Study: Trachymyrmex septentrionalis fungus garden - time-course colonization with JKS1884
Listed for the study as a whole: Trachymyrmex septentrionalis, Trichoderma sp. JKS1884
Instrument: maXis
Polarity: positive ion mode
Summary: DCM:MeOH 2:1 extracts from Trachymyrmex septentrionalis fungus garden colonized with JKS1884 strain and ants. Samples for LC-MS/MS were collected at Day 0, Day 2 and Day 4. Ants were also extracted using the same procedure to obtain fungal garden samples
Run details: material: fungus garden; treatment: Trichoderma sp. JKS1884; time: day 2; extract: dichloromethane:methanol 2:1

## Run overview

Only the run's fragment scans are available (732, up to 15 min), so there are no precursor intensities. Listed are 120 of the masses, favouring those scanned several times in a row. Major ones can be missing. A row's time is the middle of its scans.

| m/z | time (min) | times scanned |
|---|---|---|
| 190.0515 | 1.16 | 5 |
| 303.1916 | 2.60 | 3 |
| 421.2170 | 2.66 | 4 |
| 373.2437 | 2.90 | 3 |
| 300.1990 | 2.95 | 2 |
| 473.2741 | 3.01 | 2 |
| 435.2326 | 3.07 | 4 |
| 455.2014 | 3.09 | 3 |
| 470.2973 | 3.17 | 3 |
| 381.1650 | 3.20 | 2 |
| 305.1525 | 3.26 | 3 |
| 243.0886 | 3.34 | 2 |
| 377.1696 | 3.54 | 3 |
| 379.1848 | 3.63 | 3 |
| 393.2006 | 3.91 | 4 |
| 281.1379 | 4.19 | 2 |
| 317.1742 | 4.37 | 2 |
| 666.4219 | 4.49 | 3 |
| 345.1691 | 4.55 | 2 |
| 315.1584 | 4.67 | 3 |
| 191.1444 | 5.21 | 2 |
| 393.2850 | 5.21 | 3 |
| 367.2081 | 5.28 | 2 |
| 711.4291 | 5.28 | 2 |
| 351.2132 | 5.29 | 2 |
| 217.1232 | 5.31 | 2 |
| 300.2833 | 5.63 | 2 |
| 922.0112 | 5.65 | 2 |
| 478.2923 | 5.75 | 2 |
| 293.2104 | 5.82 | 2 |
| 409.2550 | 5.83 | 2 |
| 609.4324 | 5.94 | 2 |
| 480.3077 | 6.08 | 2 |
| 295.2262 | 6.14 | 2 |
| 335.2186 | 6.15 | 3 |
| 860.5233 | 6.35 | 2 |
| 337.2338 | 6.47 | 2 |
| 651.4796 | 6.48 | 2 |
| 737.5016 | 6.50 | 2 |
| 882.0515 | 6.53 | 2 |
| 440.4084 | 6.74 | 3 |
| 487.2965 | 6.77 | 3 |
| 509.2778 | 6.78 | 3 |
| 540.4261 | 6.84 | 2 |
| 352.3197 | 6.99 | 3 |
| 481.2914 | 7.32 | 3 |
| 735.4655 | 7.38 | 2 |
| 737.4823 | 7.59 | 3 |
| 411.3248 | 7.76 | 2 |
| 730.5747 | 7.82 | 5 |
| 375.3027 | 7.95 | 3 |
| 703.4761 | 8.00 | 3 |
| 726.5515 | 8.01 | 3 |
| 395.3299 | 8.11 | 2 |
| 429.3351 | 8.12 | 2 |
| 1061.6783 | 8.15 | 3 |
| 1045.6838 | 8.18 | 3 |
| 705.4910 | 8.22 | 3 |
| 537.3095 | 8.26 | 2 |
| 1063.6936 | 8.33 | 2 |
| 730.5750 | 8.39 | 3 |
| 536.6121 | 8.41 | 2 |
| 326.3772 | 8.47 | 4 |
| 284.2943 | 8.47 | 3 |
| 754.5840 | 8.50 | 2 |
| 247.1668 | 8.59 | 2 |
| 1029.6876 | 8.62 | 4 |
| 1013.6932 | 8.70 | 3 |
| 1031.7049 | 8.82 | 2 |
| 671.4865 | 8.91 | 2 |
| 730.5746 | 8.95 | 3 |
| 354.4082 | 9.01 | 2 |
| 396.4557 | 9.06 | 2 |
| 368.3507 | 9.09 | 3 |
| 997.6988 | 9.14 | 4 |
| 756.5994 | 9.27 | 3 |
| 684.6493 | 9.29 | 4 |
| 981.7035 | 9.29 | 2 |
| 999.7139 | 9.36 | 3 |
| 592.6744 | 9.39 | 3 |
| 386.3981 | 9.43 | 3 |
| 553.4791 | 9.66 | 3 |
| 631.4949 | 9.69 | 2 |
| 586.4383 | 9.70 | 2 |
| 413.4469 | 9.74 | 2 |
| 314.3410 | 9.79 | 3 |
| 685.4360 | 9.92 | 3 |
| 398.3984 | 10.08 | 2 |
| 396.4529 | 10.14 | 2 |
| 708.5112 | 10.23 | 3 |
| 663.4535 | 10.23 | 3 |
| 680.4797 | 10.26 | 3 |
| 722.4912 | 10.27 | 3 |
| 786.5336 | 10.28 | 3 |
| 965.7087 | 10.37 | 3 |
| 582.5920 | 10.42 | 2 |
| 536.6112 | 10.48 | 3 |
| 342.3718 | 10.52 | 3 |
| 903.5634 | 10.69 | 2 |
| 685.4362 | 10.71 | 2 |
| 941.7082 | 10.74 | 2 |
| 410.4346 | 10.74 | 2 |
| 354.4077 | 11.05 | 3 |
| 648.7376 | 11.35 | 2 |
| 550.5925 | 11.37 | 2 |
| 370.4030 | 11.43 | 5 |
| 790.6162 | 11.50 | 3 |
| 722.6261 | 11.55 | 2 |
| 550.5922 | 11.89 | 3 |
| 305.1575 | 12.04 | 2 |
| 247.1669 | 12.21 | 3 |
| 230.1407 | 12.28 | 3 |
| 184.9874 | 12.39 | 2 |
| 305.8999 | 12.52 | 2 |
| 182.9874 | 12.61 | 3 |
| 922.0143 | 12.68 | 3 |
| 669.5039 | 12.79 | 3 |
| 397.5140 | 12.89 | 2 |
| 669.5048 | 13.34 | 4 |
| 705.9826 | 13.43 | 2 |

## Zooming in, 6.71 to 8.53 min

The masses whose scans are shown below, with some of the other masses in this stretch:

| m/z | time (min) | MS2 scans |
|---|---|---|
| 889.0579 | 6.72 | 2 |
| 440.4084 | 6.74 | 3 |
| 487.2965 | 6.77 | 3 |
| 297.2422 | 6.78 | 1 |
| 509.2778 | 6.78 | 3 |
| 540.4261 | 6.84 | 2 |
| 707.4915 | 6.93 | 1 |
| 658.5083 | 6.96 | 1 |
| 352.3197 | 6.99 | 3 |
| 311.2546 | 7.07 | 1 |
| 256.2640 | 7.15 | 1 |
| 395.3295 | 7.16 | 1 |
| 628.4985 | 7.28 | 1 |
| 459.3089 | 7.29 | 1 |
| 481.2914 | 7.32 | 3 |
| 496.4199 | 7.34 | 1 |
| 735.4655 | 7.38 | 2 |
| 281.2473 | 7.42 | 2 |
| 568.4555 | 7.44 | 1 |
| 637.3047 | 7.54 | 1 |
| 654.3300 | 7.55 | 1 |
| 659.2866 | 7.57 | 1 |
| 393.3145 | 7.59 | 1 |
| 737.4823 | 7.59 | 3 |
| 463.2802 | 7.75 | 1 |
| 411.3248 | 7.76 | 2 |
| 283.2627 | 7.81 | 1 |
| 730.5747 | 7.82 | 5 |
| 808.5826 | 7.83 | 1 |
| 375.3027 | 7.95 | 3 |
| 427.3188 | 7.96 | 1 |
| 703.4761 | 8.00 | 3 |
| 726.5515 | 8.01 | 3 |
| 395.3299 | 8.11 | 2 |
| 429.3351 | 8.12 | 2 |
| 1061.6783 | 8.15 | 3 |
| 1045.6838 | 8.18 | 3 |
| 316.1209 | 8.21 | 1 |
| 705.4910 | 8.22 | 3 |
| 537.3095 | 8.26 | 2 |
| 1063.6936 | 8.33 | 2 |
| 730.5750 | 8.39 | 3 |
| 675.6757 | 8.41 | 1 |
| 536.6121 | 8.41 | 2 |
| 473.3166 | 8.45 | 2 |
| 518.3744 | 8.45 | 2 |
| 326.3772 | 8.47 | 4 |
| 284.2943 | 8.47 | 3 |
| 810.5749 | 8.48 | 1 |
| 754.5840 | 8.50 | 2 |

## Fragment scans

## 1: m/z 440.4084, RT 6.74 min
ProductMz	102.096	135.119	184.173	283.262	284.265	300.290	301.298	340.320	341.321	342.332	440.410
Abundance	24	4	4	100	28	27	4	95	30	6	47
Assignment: The ion is C27H54NO3+. This scan alone may not settle the call.

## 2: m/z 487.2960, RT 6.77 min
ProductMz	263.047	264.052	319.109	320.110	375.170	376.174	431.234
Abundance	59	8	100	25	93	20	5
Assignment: C29H44O4P+; most likely C29H43O4P as [M+H]+. No structure assigned. (p = 0.88). Likely class: Organic phosphoric acids and derivatives. This scan alone may not settle the call.
Ranked candidates for C29H43O4P [M+H]+: 0.43 CC(C)(C)c1cc2c(c(C(C)(C)C)c1)OP(=O)(O)Oc1c(cc(C(C)(C)C)cc1C(C)(C)C)C2 | 0.03 CC(C)(C)c1ccc2c(C(C)(C)C)c1Cc1c(C(C)(C)C)ccc(c1C(C)(C)C)OP(=O)(O)O2 | 0.03 COP1(=O)Oc2c(cc(C(C)(C)C)cc2C(C)(C)C)-c2cc(C(C)(C)C)cc(C(C)(C)C)c2O1 | 0.03 CC(C)(C)c1cc2c(c(C(C)(C)C)c1)Cc1c(cc(C(C)(C)C)cc1C(C)(C)C)OP(=O)(O)O2 | 0.48 not listed
Annotated peaks: 263.047 C13H12O4P+ | 319.109 C17H20O4P+ (loss of C12H24)

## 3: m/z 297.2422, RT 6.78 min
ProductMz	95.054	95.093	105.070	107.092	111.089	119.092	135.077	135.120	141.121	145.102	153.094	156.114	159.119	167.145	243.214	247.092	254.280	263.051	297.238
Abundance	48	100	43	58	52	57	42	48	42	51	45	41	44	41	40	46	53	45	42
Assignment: The ion is C18H33O3+. This scan alone may not settle the call.

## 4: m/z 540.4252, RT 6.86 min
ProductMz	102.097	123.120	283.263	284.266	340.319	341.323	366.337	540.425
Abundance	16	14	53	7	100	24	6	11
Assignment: Tentative composition C31H58NO6+. This scan alone may not settle the call.

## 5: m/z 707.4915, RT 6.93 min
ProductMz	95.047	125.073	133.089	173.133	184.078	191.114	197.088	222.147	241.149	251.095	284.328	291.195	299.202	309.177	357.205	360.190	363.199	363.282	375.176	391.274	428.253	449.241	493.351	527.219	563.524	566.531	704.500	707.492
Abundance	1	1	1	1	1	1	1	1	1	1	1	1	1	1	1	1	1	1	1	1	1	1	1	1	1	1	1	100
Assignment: Tentative composition C35H72NaO12+. This ion alone may not settle the call.

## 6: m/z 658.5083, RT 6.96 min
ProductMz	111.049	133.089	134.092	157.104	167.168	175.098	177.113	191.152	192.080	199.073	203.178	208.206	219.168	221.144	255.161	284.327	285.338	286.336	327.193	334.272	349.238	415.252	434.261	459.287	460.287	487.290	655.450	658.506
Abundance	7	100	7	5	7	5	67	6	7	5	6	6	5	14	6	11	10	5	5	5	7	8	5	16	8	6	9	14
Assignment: Tentative composition C33H72NO11+. (p = 0.75). Likely class: Organooxygen compounds.
Annotated peaks: 175.098 C8H15O4+ | 177.113 C8H17O4+ | 208.206 C14H26N+ | 221.144 C13H19NO2+• | 255.161 C14H23O4+ | 349.238 C21H33O4+ | 658.506 C33H72NO11+ (precursor)

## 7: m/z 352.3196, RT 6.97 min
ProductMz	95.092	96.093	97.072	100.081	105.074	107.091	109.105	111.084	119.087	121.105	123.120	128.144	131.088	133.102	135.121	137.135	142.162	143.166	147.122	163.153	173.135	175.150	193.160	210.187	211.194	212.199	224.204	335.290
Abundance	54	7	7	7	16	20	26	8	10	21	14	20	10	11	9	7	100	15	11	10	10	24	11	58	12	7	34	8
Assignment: The ion is C22H42NO2+. This scan alone may not settle the call. Much of the strong signal is not assigned to this ion.

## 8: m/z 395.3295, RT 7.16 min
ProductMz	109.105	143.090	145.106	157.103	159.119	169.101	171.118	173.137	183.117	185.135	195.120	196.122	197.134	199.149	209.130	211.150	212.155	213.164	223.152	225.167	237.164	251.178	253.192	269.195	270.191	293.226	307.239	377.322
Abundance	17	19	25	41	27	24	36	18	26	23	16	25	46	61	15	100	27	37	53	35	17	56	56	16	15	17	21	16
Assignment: Mass differences fit H2O to 377.322. By mass alone: 171.118 C13H15+.

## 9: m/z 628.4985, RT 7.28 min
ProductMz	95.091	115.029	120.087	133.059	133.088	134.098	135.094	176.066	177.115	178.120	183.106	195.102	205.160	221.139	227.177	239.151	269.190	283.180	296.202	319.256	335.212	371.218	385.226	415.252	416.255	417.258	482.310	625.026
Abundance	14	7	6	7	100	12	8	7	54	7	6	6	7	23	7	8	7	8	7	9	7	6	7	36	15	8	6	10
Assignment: Tentative composition C32H70NO10+. This scan alone may not settle the call.

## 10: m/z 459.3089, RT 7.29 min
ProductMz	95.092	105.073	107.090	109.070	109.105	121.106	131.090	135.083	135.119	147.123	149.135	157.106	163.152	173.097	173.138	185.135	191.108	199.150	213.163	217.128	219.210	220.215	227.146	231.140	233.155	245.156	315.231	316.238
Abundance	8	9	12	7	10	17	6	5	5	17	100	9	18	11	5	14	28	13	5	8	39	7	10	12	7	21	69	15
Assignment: The ion is C28H43O5+. This scan alone may not settle the call.

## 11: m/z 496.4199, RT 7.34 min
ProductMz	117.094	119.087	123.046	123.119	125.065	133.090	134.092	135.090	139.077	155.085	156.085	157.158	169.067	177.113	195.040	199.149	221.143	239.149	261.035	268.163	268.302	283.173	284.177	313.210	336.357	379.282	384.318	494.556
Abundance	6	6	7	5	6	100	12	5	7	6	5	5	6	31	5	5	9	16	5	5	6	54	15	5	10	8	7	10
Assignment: Tentative composition C26H58NO7+. (p = 0.72). Likely class: Organooxygen compounds.
Annotated peaks: 119.087 C9H11+ | 157.158 C10H21O+ | 199.149 C15H19+ | 239.149 C10H23O6+ | 268.302 C18H38N+

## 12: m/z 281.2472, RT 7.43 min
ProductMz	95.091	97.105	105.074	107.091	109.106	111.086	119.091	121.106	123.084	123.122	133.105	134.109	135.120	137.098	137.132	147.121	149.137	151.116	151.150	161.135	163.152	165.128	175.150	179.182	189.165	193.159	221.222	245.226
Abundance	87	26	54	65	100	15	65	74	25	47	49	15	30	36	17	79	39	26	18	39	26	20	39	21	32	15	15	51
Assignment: The ion is C18H33O2+. This scan alone may not settle the call. Much of the strong signal is not assigned to this ion.

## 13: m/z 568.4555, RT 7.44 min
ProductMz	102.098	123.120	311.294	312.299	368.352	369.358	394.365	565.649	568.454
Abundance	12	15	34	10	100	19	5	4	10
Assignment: C33H62NO6+; most likely C33H61NO6 as [M+H]+. No structure assigned. This scan alone may not settle the call. (p = 0.82).
Ranked candidates for C33H61NO6 [M+H]+: 0.18 CCCCCCCCCCCCCCCCCC(=O)OCCN1C(C)(C)CC(OC(=O)CCC(=O)O)CC1(C)C (in silico) | 0.82 not listed
Annotated peaks: 311.294 C20H39O2+ | 368.352 C23H46NO2+ | 568.454 C33H62NO6+ (precursor)

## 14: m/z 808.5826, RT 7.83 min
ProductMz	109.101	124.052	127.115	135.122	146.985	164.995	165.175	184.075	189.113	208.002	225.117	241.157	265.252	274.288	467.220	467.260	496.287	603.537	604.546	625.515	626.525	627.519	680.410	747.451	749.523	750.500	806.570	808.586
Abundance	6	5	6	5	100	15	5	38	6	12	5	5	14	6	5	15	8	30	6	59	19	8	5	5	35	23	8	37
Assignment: Likely the lipid PC 38:5 (C46H82NO8P, [M+H]+). This scan alone may not settle the call. (p = 0.76).
Annotated peaks: 109.101 C8H13+ | 146.985 C4H4O4P+ | 164.995 C4H6O5P+ | 189.113 C9H17O4+ | 208.002 C5H7NO6P+ | 241.157 C10H26O4P+ | 265.252 C18H33O+ | 467.220 C24H36O7P+ | 467.260 C25H40O6P+ | 496.287 C26H43NO6P+ | 603.537 C39H71O4+ | 808.586 C46H83NO8P+ (precursor)

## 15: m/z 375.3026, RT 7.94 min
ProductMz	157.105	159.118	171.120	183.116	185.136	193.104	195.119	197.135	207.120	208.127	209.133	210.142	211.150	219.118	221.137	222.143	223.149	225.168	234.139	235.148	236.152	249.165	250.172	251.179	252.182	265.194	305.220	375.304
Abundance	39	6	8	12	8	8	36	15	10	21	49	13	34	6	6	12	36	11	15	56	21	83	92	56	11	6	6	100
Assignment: Ranked ion formulas (unconfirmed): C28H39+ 0.59. If C28H39+: peaks explained: 251.179 C19H23+, 249.165 C19H21+, 235.148 C18H19+, 223.149 C17H19+, 219.118 C17H15+, 211.150 C16H19+, 209.133 C16H17+, 197.135 C15H17+, 195.119 C15H15+, 159.118 C12H15+.

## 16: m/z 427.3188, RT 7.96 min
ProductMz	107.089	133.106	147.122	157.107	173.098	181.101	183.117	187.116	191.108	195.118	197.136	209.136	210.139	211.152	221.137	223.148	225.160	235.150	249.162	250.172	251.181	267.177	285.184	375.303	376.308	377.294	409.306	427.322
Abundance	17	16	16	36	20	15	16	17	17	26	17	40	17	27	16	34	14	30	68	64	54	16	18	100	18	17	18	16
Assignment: The ion is C28H43O3+. This scan alone may not settle the call.

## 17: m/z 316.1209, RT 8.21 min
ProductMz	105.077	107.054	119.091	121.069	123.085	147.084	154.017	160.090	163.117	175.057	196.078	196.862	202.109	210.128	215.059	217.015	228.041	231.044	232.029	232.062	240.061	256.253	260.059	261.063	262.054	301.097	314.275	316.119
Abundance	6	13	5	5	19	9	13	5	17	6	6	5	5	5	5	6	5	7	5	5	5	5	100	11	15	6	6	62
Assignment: Ranked ion formulas (unconfirmed): C14H22NO5S+ 0.13. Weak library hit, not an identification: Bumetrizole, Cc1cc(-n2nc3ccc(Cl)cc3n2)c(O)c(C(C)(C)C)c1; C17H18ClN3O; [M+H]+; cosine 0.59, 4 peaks.

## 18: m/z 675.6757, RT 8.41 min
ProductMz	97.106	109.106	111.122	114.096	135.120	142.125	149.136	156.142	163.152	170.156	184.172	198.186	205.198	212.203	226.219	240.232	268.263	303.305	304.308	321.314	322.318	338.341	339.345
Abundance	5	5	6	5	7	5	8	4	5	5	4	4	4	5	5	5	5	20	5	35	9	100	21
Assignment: The ion is C44H87N2O2+. This ion alone may not settle the call.

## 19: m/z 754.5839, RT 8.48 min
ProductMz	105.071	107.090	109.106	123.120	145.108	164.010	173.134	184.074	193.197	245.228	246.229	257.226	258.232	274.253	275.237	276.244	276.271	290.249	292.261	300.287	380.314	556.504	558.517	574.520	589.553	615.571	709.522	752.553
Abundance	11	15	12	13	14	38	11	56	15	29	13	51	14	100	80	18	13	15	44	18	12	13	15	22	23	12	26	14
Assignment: By mass alone: 173.134 C13H17+, 105.071 C8H9+.

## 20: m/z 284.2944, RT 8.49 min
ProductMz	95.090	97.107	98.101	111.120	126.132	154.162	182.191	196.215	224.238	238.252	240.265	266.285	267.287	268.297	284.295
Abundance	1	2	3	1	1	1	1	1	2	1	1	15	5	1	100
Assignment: C18H38NO+; most likely C18H37NO as [M+H]+. No structure assigned. This scan alone may not settle the call. (p = 0.85).
Annotated peaks: 182.191 C12H24N+ (loss of C6H14O) | 224.238 C15H30N+ (loss of C3H8O) | 266.285 C18H36N+ (loss of H2O) | 284.295 C18H38NO+ (precursor)

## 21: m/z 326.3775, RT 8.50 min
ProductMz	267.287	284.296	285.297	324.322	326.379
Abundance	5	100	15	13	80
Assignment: Tentative composition C22H48N+. This scan alone may not settle the call. Much of the strong signal is not assigned to this ion.

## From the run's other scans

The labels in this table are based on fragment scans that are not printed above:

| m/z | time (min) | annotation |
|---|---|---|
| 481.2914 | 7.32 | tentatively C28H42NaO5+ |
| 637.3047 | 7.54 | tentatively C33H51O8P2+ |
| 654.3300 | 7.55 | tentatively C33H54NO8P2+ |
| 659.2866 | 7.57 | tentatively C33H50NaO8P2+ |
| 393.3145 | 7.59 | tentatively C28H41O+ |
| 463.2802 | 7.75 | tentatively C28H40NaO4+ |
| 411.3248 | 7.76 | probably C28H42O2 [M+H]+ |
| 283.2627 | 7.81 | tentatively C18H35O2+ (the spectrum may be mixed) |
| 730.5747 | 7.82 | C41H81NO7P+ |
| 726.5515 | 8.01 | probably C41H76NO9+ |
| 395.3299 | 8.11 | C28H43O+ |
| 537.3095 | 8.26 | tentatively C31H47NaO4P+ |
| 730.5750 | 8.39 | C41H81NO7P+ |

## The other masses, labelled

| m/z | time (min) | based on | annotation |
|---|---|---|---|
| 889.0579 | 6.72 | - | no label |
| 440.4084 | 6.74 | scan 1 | probably C27H54NO3+ |
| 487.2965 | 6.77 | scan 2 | probably C29H43O4P [M+H]+ |
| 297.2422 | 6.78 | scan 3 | probably C18H33O3+ |
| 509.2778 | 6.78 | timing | probably [M+Na]+ of the molecule that gives 487.2965 (C29H43O4P) |
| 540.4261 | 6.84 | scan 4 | tentatively C31H58NO6+ |
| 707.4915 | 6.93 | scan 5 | tentatively C35H72NaO12+ |
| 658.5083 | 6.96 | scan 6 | tentatively C33H72NO11+ |
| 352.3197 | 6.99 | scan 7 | probably C22H42NO2+ (the spectrum may be mixed) |
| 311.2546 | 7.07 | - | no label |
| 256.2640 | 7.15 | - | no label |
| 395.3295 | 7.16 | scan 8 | no label |
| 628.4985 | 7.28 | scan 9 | tentatively C32H70NO10+ |
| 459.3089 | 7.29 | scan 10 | probably C28H43O5+ |
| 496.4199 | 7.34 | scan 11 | tentatively C26H58NO7+ |
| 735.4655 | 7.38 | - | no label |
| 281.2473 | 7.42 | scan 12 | probably C18H33O2+ (the spectrum may be mixed) |
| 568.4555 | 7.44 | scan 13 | probably C33H61NO6 [M+H]+ |
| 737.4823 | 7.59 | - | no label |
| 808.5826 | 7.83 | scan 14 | likely PC 38:5, C46H82NO8P [M+H]+ |
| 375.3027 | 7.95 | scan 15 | no label |
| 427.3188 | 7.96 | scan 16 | probably C28H43O3+ |
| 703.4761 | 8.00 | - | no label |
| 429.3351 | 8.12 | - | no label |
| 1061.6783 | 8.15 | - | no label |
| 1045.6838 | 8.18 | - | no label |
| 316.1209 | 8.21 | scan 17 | no label |
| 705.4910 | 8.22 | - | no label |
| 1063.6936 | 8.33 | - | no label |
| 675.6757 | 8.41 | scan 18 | probably C44H87N2O2+ |
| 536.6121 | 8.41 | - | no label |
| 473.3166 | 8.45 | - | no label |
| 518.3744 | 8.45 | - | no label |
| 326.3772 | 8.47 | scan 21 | tentatively C22H48N+ (the spectrum may be mixed) |
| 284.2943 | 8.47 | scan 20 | probably C18H37NO [M+H]+ |
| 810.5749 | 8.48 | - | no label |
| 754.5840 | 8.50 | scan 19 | no label |

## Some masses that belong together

- At 6.77 min, 2 masses probably come from one molecule, C29H43O4P: 487.2965 [M+H]+ and 509.2778 [M+Na]+.